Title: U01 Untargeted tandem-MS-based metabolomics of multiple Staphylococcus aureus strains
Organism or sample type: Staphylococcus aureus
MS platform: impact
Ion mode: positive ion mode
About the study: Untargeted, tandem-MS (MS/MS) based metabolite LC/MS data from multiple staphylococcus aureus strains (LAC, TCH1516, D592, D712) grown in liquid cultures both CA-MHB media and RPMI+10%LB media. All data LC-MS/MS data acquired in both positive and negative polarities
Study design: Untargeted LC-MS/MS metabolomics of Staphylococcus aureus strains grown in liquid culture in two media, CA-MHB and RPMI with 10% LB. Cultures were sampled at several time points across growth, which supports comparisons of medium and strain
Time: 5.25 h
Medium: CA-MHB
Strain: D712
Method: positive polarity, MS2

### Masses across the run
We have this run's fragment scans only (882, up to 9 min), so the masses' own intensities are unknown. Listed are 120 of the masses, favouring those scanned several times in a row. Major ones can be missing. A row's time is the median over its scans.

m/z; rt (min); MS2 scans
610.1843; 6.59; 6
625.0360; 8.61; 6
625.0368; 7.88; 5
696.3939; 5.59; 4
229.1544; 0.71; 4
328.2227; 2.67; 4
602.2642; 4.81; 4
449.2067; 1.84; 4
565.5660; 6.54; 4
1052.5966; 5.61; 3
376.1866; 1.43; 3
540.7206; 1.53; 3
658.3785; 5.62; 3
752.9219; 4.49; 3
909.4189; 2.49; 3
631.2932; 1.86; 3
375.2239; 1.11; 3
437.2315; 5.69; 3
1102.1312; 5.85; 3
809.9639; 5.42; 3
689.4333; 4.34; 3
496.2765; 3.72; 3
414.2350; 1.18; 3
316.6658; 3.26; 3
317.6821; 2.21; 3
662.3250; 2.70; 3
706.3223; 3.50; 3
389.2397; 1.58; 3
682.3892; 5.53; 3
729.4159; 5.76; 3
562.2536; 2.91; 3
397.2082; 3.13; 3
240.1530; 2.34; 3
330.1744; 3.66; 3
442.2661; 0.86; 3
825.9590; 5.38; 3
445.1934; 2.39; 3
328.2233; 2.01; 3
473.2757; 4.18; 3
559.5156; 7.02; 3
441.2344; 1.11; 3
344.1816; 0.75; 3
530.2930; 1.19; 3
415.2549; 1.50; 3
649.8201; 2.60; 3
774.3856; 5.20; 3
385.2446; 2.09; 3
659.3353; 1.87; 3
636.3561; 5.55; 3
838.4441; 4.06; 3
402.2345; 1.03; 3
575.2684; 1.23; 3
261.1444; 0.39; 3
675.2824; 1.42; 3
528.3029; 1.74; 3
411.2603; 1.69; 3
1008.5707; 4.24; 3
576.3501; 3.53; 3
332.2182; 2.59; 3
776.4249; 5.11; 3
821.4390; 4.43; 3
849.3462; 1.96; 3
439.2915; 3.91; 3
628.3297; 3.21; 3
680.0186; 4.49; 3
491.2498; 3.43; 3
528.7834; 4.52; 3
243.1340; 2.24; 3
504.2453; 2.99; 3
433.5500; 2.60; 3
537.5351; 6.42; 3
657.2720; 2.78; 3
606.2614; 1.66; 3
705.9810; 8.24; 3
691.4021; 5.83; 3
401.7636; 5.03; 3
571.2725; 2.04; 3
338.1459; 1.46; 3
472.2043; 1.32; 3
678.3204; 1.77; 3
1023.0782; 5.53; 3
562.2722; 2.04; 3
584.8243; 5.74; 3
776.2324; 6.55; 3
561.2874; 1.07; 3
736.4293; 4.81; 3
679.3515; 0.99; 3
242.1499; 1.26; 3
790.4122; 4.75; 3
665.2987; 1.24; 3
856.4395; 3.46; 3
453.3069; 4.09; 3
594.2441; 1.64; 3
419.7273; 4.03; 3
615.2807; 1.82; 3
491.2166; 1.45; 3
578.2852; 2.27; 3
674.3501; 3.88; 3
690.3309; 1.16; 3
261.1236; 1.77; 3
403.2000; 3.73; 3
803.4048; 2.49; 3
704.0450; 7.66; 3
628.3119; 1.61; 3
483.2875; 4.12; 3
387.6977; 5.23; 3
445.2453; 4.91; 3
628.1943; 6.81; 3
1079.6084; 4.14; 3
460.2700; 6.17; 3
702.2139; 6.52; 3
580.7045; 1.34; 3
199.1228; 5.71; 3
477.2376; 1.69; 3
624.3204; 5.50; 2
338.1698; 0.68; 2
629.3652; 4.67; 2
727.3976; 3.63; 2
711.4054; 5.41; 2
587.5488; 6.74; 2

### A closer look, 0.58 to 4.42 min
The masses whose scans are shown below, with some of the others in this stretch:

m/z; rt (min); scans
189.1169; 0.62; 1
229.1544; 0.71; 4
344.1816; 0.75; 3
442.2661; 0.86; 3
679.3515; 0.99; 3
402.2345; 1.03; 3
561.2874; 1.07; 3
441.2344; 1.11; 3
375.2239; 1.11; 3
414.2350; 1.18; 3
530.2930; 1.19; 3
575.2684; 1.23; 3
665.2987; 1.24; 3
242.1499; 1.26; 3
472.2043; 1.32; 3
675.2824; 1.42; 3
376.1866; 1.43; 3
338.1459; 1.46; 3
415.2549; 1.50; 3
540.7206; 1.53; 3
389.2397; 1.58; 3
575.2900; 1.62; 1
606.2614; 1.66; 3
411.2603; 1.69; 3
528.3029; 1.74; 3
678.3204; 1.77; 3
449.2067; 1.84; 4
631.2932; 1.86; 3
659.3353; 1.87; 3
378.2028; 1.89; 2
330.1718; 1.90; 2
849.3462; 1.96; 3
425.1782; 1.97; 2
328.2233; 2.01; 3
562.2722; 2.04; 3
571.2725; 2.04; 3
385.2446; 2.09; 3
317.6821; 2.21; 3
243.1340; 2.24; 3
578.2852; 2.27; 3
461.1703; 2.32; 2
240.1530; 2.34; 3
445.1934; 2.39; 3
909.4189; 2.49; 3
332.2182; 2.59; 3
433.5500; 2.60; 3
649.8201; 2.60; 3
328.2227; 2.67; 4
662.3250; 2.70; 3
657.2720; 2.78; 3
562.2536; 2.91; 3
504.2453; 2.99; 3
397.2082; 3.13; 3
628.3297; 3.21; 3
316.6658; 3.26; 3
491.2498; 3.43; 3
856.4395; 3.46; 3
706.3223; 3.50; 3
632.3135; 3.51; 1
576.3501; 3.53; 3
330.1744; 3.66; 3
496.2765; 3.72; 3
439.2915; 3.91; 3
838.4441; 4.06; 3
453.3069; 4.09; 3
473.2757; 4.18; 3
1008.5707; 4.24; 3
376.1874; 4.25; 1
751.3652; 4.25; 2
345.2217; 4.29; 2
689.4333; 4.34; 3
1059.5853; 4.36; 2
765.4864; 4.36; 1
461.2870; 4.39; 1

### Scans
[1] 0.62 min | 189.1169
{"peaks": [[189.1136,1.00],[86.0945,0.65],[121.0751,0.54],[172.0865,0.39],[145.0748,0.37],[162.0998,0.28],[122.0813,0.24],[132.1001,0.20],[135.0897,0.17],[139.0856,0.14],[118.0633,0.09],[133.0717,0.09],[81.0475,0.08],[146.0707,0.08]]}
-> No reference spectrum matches. No confident formula.

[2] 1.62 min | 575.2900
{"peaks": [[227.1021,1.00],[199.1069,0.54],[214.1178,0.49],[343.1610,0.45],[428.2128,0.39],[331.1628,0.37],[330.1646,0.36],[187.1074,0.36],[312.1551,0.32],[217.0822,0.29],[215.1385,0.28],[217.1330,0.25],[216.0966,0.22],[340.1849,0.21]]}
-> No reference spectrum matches. No confident formula.

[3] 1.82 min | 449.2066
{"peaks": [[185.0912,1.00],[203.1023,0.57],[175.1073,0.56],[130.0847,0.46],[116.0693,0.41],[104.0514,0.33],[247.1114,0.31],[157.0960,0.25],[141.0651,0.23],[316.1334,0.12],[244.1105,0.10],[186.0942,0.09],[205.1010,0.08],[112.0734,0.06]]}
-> Tentatively CSCCC(NC(=O)C(NC(=O)C(N)C(C)O)C(C)O)C(=O)N1CCCC1C(=O)O or a related isomer (C18H32N4O7S, [M+H]+). Likely class: Carboxylic acids and derivatives.
Fragment ions: m/z 247.1114 C10H19N2O3S+; m/z 203.1023 C8H15N2O4+; m/z 185.0912 C8H13N2O3+; m/z 175.1073 C7H15N2O3+; m/z 157.0960 C7H13N2O2+; m/z 141.0651 C6H9N2O2+; m/z 130.0847 C6H12NO2+; m/z 116.0693 C5H10NO2+; m/z 104.0514 C4H10NS+

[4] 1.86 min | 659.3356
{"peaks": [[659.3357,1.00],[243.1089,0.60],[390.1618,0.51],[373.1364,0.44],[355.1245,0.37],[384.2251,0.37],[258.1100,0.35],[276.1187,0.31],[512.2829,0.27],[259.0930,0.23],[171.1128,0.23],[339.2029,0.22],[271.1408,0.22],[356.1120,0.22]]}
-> C27H47N8O11+; most likely C27H46N8O11 as [M+H]+. No structure assigned.
Fragment ions: m/z 659.3357 precursor; m/z 373.1364 C14H21N4O8+; m/z 171.1128 C8H15N2O2+
Candidates for C27H46N8O11 [M+H]+, with the chance of each: 0.16 CCC(C)C(N)C(=O)NCC(=O)NC(C(=O)NC(CC(N)=O)C(=O)NC(CCC(N)=O)C(=O)NC(CCC(=O)O)C(=O)O)C(C)C (in silico); 0.84 not listed

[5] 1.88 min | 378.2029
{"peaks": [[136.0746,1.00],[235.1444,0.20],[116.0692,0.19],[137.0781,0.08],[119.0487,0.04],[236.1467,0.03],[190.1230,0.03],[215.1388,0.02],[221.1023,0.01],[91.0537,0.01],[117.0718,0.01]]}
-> [M+H]+ of C19H27N3O5; probably Tyr-Val-Pro, CC(C)C(NC(=O)C(N)Cc1ccc(O)cc1)C(=O)N1CCCC1C(=O)O or a near isomer. Likely class: Carboxylic acids and derivatives.
Fragment ions: m/z 235.1444 C13H19N2O2+; m/z 136.0746 C8H10NO+; m/z 116.0692 C5H10NO2+

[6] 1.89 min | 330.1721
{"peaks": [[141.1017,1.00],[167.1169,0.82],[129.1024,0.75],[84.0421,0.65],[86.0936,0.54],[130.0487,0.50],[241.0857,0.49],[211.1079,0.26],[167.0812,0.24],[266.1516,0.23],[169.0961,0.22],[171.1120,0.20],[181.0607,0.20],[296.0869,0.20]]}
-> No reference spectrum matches. No confident formula. By mass alone: 129.1024 C6H13N2O+.

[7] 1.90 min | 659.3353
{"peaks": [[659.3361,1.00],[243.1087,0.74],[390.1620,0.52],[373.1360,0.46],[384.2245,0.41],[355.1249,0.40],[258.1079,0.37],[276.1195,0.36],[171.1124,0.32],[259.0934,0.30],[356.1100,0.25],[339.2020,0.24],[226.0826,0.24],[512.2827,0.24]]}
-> C27H47N8O11+; most likely C27H46N8O11 as [M+H]+. No structure assigned.
Fragment ions: m/z 659.3361 precursor; m/z 373.1360 C14H21N4O8+; m/z 171.1124 C8H15N2O2+
Candidates for C27H46N8O11 [M+H]+, with the chance of each: 0.16 CCC(C)C(N)C(=O)NCC(=O)NC(C(=O)NC(CC(N)=O)C(=O)NC(CCC(N)=O)C(=O)NC(CCC(=O)O)C(=O)O)C(C)C (in silico); 0.84 not listed

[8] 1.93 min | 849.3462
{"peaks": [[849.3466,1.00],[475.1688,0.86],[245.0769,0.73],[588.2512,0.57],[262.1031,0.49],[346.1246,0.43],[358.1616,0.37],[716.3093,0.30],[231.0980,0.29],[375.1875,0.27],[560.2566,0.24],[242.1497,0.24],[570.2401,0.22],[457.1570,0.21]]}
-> Tentative composition C33H53N8O18+.
Fragment ions: m/z 849.3466 precursor; m/z 242.1497 C11H20N3O3+

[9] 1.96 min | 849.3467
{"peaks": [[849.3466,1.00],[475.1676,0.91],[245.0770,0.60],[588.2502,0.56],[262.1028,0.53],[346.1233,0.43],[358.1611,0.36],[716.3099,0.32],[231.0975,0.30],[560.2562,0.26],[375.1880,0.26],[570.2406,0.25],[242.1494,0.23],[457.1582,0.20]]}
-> Tentative composition C33H53N8O18+.
Fragment ions: m/z 849.3466 precursor; m/z 242.1494 C11H20N3O3+

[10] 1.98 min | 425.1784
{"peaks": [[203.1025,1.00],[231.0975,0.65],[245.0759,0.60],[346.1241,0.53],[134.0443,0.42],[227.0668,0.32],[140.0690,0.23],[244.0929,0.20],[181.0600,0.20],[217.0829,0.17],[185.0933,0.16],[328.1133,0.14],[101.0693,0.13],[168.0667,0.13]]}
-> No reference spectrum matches. No confident formula. By mass alone: 101.0693 C4H9N2O+.

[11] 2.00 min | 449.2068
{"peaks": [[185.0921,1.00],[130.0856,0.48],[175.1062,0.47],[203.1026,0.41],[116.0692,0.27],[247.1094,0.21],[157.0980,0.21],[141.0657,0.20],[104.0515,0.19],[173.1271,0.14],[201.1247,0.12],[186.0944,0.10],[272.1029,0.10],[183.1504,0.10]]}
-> Tentatively CSCCC(NC(=O)C(NC(=O)C(N)C(C)O)C(C)O)C(=O)N1CCCC1C(=O)O or a related isomer (C18H32N4O7S, [M+H]+). Likely class: Carboxylic acids and derivatives.
Fragment ions: m/z 247.1094 C10H19N2O3S+; m/z 203.1026 C8H15N2O4+; m/z 185.0921 C8H13N2O3+; m/z 175.1062 C7H15N2O3+; m/z 173.1271 C8H17N2O2+; m/z 141.0657 C6H9N2O2+; m/z 130.0856 C6H12NO2+; m/z 116.0692 C5H10NO2+; m/z 104.0515 C4H10NS+

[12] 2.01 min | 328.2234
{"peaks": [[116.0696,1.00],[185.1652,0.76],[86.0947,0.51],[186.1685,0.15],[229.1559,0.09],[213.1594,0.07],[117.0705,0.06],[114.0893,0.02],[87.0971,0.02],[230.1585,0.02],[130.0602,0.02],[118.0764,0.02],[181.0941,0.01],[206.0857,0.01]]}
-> C16H30N3O4+; most likely C16H29N3O4 as [M+H]+. No structure assigned. Likely class: Carboxylic acids and derivatives.
Fragment ions: m/z 213.1594 C11H21N2O2+; m/z 185.1652 C10H21N2O+; m/z 116.0696 C5H10NO2+; m/z 86.0947 C5H12N+
Candidates for C16H29N3O4 [M+H]+, with the chance of each: 0.29 Val-Leu-Pro, CC(C)CC(NC(=O)C(N)C(C)C)C(=O)N1CCCC1C(=O)O; 0.14 Val-Ile-Pro, CCC(C)C(NC(=O)C(N)C(C)C)C(=O)N1CCCC1C(=O)O; 0.06 Ile-Val-Pro, CCC(C)C(N)C(=O)NC(C(=O)N1CCCC1C(=O)O)C(C)C; 0.05 Leu-Val-Pro, CC(C)CC(N)C(=O)NC(C(=O)N1CCCC1C(=O)O)C(C)C; 0.46 not listed

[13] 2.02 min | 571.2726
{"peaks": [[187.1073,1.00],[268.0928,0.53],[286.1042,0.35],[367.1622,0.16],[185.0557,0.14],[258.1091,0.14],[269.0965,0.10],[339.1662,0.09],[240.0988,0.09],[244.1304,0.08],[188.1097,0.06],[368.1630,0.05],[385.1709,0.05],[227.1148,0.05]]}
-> C24H39N6O10+; most likely C24H38N6O10 as [M+H]+. No structure assigned.
Fragment ions: m/z 187.1073 C8H15N2O3+

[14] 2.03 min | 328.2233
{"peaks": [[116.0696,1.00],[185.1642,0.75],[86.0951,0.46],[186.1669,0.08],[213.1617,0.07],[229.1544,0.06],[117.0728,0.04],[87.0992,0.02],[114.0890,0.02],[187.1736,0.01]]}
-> C16H30N3O4+; most likely C16H29N3O4 as [M+H]+. No structure assigned. Likely class: Carboxylic acids and derivatives.
Fragment ions: m/z 229.1544 C11H21N2O3+; m/z 185.1642 C10H21N2O+; m/z 116.0696 C5H10NO2+; m/z 86.0951 C5H12N+
Candidates for C16H29N3O4 [M+H]+, with the chance of each: 0.10 Ile-Val-Pro, CCC(C)C(N)C(=O)NC(C(=O)N1CCCC1C(=O)O)C(C)C; 0.08 Val-Ile-Pro, CCC(C)C(NC(=O)C(N)C(C)C)C(=O)N1CCCC1C(=O)O; 0.06 Leu-Val-Pro, CC(C)CC(N)C(=O)NC(C(=O)N1CCCC1C(=O)O)C(C)C; 0.04 Val-Leu-Pro, CC(C)CC(NC(=O)C(N)C(C)C)C(=O)N1CCCC1C(=O)O; 0.72 not listed

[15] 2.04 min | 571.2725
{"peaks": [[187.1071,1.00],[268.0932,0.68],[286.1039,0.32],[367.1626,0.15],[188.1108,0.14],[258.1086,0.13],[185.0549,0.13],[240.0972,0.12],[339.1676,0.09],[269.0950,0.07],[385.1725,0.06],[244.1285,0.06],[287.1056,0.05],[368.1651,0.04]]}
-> C24H39N6O10+; most likely C24H38N6O10 as [M+H]+. No structure assigned.
Fragment ions: m/z 244.1285 C10H18N3O4+; m/z 240.0972 C10H14N3O4+; m/z 187.1071 C8H15N2O3+

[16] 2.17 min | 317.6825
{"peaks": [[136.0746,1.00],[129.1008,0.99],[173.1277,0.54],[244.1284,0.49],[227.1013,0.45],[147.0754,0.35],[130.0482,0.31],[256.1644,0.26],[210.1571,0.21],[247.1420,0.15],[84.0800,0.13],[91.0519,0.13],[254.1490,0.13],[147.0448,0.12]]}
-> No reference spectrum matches. No confident formula. By mass alone: 84.0800 C5H10N+.

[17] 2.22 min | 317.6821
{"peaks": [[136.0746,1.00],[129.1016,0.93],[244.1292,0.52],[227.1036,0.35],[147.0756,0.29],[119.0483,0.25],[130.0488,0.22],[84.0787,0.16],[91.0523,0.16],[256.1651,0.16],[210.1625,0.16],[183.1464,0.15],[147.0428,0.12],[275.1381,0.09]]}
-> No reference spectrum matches. No confident formula.

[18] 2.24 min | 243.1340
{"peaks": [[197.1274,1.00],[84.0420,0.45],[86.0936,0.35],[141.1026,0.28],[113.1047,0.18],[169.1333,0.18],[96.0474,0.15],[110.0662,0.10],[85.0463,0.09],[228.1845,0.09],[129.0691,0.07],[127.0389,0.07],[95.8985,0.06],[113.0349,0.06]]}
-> C11H19N2O4+; most likely C11H18N2O4 as [M+H]+. No structure assigned. Likely class: Carboxylic acids and derivatives.
Fragment ions: m/z 197.1274 C10H17N2O2+; m/z 169.1333 C9H17N2O+; m/z 141.1026 C7H13N2O+; m/z 129.0691 C10H9+; m/z 127.0389 C6H7O3+; m/z 113.0349 C4H5N2O2+
Candidates for C11H18N2O4 [M+H]+, with the chance of each: 0.20 Pyroglutamylleucine, CC(C)CC(NC(=O)C1CCC(=O)N1)C(=O)O; 0.04 PyroglutamylIsoleucine, CCC(C)C(NC(=O)C1CCC(=O)N1)C(=O)O; 0.76 not listed

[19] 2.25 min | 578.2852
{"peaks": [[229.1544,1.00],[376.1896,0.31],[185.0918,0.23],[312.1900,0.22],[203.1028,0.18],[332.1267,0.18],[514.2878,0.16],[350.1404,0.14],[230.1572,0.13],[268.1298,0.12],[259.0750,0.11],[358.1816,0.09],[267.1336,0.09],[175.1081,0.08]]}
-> C24H44N5O9S+; most likely C24H43N5O9S as [M+H]+. No structure assigned.
Fragment ions: m/z 350.1404 C14H24NO9+; m/z 332.1267 C13H22N3O5S+; m/z 312.1900 C15H26N3O4+; m/z 229.1544 C11H21N2O3+; m/z 203.1028 C8H15N2O4+; m/z 185.0918 C8H13N2O3+; m/z 175.1081 C7H15N2O3+

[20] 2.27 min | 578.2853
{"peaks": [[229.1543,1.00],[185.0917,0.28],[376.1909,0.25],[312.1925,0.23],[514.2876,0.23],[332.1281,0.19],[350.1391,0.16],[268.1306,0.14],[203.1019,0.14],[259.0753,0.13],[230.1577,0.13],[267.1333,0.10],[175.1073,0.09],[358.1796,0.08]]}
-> C24H44N5O9S+; most likely C24H43N5O9S as [M+H]+. No structure assigned.
Fragment ions: m/z 350.1391 C13H24N3O6S+; m/z 332.1281 C13H22N3O5S+; m/z 267.1333 C13H19N2O4+; m/z 229.1543 C11H21N2O3+; m/z 203.1019 C8H15N2O4+; m/z 185.0917 C8H13N2O3+; m/z 175.1073 C7H15N2O3+

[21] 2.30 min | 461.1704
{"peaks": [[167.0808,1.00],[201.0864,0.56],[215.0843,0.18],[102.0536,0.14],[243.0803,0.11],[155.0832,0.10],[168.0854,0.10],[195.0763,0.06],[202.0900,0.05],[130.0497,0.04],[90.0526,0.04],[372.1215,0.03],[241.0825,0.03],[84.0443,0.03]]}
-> Tentative composition C18H29N4O8S+.
Fragment ions: m/z 201.0864 C8H13N2O4+; m/z 195.0763 C9H11N2O3+; m/z 167.0808 C8H11N2O2+; m/z 130.0497 C5H8NO3+; m/z 102.0536 C4H8NO2+

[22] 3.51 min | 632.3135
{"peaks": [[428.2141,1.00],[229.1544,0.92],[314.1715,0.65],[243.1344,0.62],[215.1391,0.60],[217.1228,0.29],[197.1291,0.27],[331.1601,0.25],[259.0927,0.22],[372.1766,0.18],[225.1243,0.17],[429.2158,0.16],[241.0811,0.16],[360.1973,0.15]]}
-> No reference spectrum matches. No confident formula.

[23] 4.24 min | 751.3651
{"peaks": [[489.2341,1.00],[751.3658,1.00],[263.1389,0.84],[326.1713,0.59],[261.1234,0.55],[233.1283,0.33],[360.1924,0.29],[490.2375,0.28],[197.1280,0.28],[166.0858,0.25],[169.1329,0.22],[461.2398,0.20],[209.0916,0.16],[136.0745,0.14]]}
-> [M+H]+ of C38H50N6O10; probably CC(C)C(NC(=O)C1CCCN1C(=O)C(N)Cc1ccc(O)cc1)C(=O)NC(CCC(=O)O)C(=O)N1CCCC1C(=O)NC(Cc1ccccc1)C(=O)O or a near isomer. Likely class: Carboxylic acids and derivatives.
Fragment ions: m/z 751.3658 precursor; m/z 263.1389 C14H19N2O3+; m/z 261.1234 C14H17N2O3+; m/z 233.1283 C13H17N2O2+; m/z 209.0916 C10H13N2O3+; m/z 197.1280 C10H17N2O2+; m/z 169.1329 C9H17N2O+; m/z 166.0858 C9H12NO2+; m/z 136.0745 C8H10NO+

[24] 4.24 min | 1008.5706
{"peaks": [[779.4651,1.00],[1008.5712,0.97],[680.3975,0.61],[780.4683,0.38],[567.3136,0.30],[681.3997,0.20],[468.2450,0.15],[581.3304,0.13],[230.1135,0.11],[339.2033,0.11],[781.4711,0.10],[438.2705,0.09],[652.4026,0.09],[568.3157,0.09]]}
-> Tentatively CCC(C)C(NC(=O)C(CCC(=O)O)NC(=O)C(CC(C)C)NC(=O)C(CCC(N)=O)NC(=O)C1CCCN1C(=O)C(N)C(C)C)C(=O)NC(C(=O)N1CCCC1C(=O)NC(CC(N)=O)C(=O)O)C(C)C or a related isomer (C46H77N11O14, [M+H]+).

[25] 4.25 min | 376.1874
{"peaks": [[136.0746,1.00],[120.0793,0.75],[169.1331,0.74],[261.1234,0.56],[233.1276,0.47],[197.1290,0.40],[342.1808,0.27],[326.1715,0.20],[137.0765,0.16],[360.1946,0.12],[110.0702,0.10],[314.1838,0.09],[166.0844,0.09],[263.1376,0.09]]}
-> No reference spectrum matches. Candidate ion formulas, none certain: C19H26N3O5+ 0.16.

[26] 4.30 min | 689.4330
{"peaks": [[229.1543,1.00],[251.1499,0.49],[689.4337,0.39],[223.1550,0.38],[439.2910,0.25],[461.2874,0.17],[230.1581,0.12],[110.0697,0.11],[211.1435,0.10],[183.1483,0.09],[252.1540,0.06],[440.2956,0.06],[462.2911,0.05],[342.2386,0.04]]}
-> Tentatively CC(C)CC(NC(=O)C1CCCN1C(=O)C(CC(C)C)NC(=O)C1CCCN1C(=O)C(CC(C)C)NC(=O)C(N)Cc1cnc[nH]1)C(=O)O or a related isomer (C34H56N8O7, [M+H]+).
Fragment ions: m/z 689.4337 precursor; m/z 251.1499 C12H19N4O2+; m/z 229.1543 C11H21N2O3+; m/z 223.1550 C11H19N4O+; m/z 211.1435 C11H19N2O2+; m/z 183.1483 C10H19N2O+; m/z 110.0697 C5H8N3+
Candidates for C34H56N8O7 [M+H]+, with the chance of each: 0.31 CC(C)CC(NC(=O)C1CCCN1C(=O)C(CC(C)C)NC(=O)C1CCCN1C(=O)C(CC(C)C)NC(=O)C(N)Cc1cnc[nH]1)C(=O)O; 0.04 CC(C)CC(N)C(=O)NC(Cc1cnc[nH]1)C(=O)NC(CC(C)C)C(=O)N1CCCC1C(=O)NC(CC(C)C)C(=O)N1CCCC1C(=O)O; 0.65 not listed

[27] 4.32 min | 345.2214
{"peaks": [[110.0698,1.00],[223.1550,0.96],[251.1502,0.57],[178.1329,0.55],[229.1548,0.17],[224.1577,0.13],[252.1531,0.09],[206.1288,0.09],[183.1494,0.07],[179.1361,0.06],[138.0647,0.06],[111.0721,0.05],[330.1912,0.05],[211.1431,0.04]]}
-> Probably not a sample metabolite as such: magnesium adduct ion, MgC13H34N2O5Na+.

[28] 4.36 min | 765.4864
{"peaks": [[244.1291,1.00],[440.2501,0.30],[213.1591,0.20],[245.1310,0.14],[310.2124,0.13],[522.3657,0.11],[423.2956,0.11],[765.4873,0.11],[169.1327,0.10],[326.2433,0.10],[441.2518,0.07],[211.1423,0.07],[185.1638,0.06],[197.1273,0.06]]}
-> C37H65N8O9+; most likely C37H64N8O9 as [M+H]+. No structure assigned.
Fragment ions: m/z 765.4873 precursor; m/z 213.1591 C11H21N2O2+; m/z 211.1423 C11H19N2O2+; m/z 197.1273 C10H17N2O2+; m/z 185.1638 C10H21N2O+; m/z 169.1327 C9H17N2O+

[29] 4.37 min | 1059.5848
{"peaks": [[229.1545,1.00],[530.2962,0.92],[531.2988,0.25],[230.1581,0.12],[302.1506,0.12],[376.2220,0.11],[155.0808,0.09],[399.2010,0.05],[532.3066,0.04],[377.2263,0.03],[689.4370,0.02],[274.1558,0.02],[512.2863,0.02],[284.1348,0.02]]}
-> The ion is C54H79N10O12+.

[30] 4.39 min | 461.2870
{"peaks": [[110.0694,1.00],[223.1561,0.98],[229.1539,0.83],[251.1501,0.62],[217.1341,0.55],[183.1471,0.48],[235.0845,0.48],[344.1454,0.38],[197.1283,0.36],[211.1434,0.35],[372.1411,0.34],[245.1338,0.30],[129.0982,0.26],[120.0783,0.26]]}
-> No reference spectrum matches. No confident formula.

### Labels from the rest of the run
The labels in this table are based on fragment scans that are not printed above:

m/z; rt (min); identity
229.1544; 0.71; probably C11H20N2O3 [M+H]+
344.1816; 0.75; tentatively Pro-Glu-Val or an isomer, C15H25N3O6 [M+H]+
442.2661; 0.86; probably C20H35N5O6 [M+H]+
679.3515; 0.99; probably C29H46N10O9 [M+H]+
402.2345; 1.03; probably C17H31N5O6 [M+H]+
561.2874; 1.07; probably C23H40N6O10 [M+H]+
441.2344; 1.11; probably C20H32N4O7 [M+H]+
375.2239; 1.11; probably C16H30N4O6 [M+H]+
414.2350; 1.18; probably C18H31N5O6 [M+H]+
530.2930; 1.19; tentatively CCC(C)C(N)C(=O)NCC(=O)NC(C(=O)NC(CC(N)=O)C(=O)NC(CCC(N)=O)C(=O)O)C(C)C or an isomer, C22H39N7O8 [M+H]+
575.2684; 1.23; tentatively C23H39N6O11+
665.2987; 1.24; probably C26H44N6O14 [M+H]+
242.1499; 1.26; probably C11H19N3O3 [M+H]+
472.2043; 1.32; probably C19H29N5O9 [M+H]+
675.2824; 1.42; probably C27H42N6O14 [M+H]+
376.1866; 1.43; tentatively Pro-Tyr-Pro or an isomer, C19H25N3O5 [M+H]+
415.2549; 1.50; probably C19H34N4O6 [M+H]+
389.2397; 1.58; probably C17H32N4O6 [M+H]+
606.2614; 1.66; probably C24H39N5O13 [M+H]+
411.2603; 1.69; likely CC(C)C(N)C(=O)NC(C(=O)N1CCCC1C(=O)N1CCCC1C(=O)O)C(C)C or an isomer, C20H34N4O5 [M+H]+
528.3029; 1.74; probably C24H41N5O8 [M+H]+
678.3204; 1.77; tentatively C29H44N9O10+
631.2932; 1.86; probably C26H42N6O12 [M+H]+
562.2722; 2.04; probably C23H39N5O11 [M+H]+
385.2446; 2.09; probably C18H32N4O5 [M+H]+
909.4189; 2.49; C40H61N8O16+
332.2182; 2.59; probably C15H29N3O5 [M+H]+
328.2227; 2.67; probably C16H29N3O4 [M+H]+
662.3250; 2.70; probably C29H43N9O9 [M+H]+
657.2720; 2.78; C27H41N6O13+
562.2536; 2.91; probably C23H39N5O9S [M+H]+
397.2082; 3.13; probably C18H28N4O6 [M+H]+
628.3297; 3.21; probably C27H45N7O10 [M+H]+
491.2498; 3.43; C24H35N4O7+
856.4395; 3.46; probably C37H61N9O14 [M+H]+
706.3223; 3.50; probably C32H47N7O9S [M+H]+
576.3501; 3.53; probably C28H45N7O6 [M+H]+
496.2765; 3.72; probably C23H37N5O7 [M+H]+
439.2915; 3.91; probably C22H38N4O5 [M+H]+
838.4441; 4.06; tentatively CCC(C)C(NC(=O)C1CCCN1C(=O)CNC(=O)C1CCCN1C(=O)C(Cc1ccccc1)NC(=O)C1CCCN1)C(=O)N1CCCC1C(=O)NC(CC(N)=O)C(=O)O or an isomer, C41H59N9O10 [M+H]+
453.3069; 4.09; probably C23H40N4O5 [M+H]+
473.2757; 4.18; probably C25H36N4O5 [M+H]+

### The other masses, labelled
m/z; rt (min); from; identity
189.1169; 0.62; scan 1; unknown
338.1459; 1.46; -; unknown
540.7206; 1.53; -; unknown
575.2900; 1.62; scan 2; unknown
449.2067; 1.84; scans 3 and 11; tentatively CSCCC(NC(=O)C(NC(=O)C(N)C(C)O)C(C)O)C(=O)N1CCCC1C(=O)O or an isomer, C18H32N4O7S [M+H]+
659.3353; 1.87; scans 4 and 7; probably C27H46N8O11 [M+H]+
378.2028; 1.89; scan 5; likely Tyr-Val-Pro or an isomer, C19H27N3O5 [M+H]+
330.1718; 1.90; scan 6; unknown
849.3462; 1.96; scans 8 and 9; tentatively C33H53N8O18+
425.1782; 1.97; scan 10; unknown
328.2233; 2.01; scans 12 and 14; probably C16H29N3O4 [M+H]+
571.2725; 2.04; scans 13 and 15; probably C24H38N6O10 [M+H]+
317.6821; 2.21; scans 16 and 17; unknown
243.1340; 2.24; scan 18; probably C11H18N2O4 [M+H]+
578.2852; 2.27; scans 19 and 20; probably C24H43N5O9S [M+H]+
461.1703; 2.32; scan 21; tentatively C18H29N4O8S+
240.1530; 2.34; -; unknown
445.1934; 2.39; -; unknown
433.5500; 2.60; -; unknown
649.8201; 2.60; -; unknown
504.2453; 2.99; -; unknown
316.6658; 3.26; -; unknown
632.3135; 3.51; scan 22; unknown
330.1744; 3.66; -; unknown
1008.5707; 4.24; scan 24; tentatively CCC(C)C(NC(=O)C(CCC(=O)O)NC(=O)C(CC(C)C)NC(=O)C(CCC(N)=O)NC(=O)C1CCCN1C(=O)C(N)C(C)C)C(=O)NC(C(=O)N1CCCC1C(=O)NC(CC(N)=O)C(=O)O)C(C)C or an isomer, C46H77N11O14 [M+H]+
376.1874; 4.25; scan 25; unknown
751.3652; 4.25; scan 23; likely CC(C)C(NC(=O)C1CCCN1C(=O)C(N)Cc1ccc(O)cc1)C(=O)NC(CCC(=O)O)C(=O)N1CCCC1C(=O)NC(Cc1ccccc1)C(=O)O or an isomer, C38H50N6O10 [M+H]+
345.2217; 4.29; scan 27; probably a magnesium adduct ion
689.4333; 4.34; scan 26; tentatively CC(C)CC(NC(=O)C1CCCN1C(=O)C(CC(C)C)NC(=O)C1CCCN1C(=O)C(CC(C)C)NC(=O)C(N)Cc1cnc[nH]1)C(=O)O or an isomer, C34H56N8O7 [M+H]+
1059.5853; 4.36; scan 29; probably C54H79N10O12+
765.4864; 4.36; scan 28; probably C37H64N8O9 [M+H]+
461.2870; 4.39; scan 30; unknown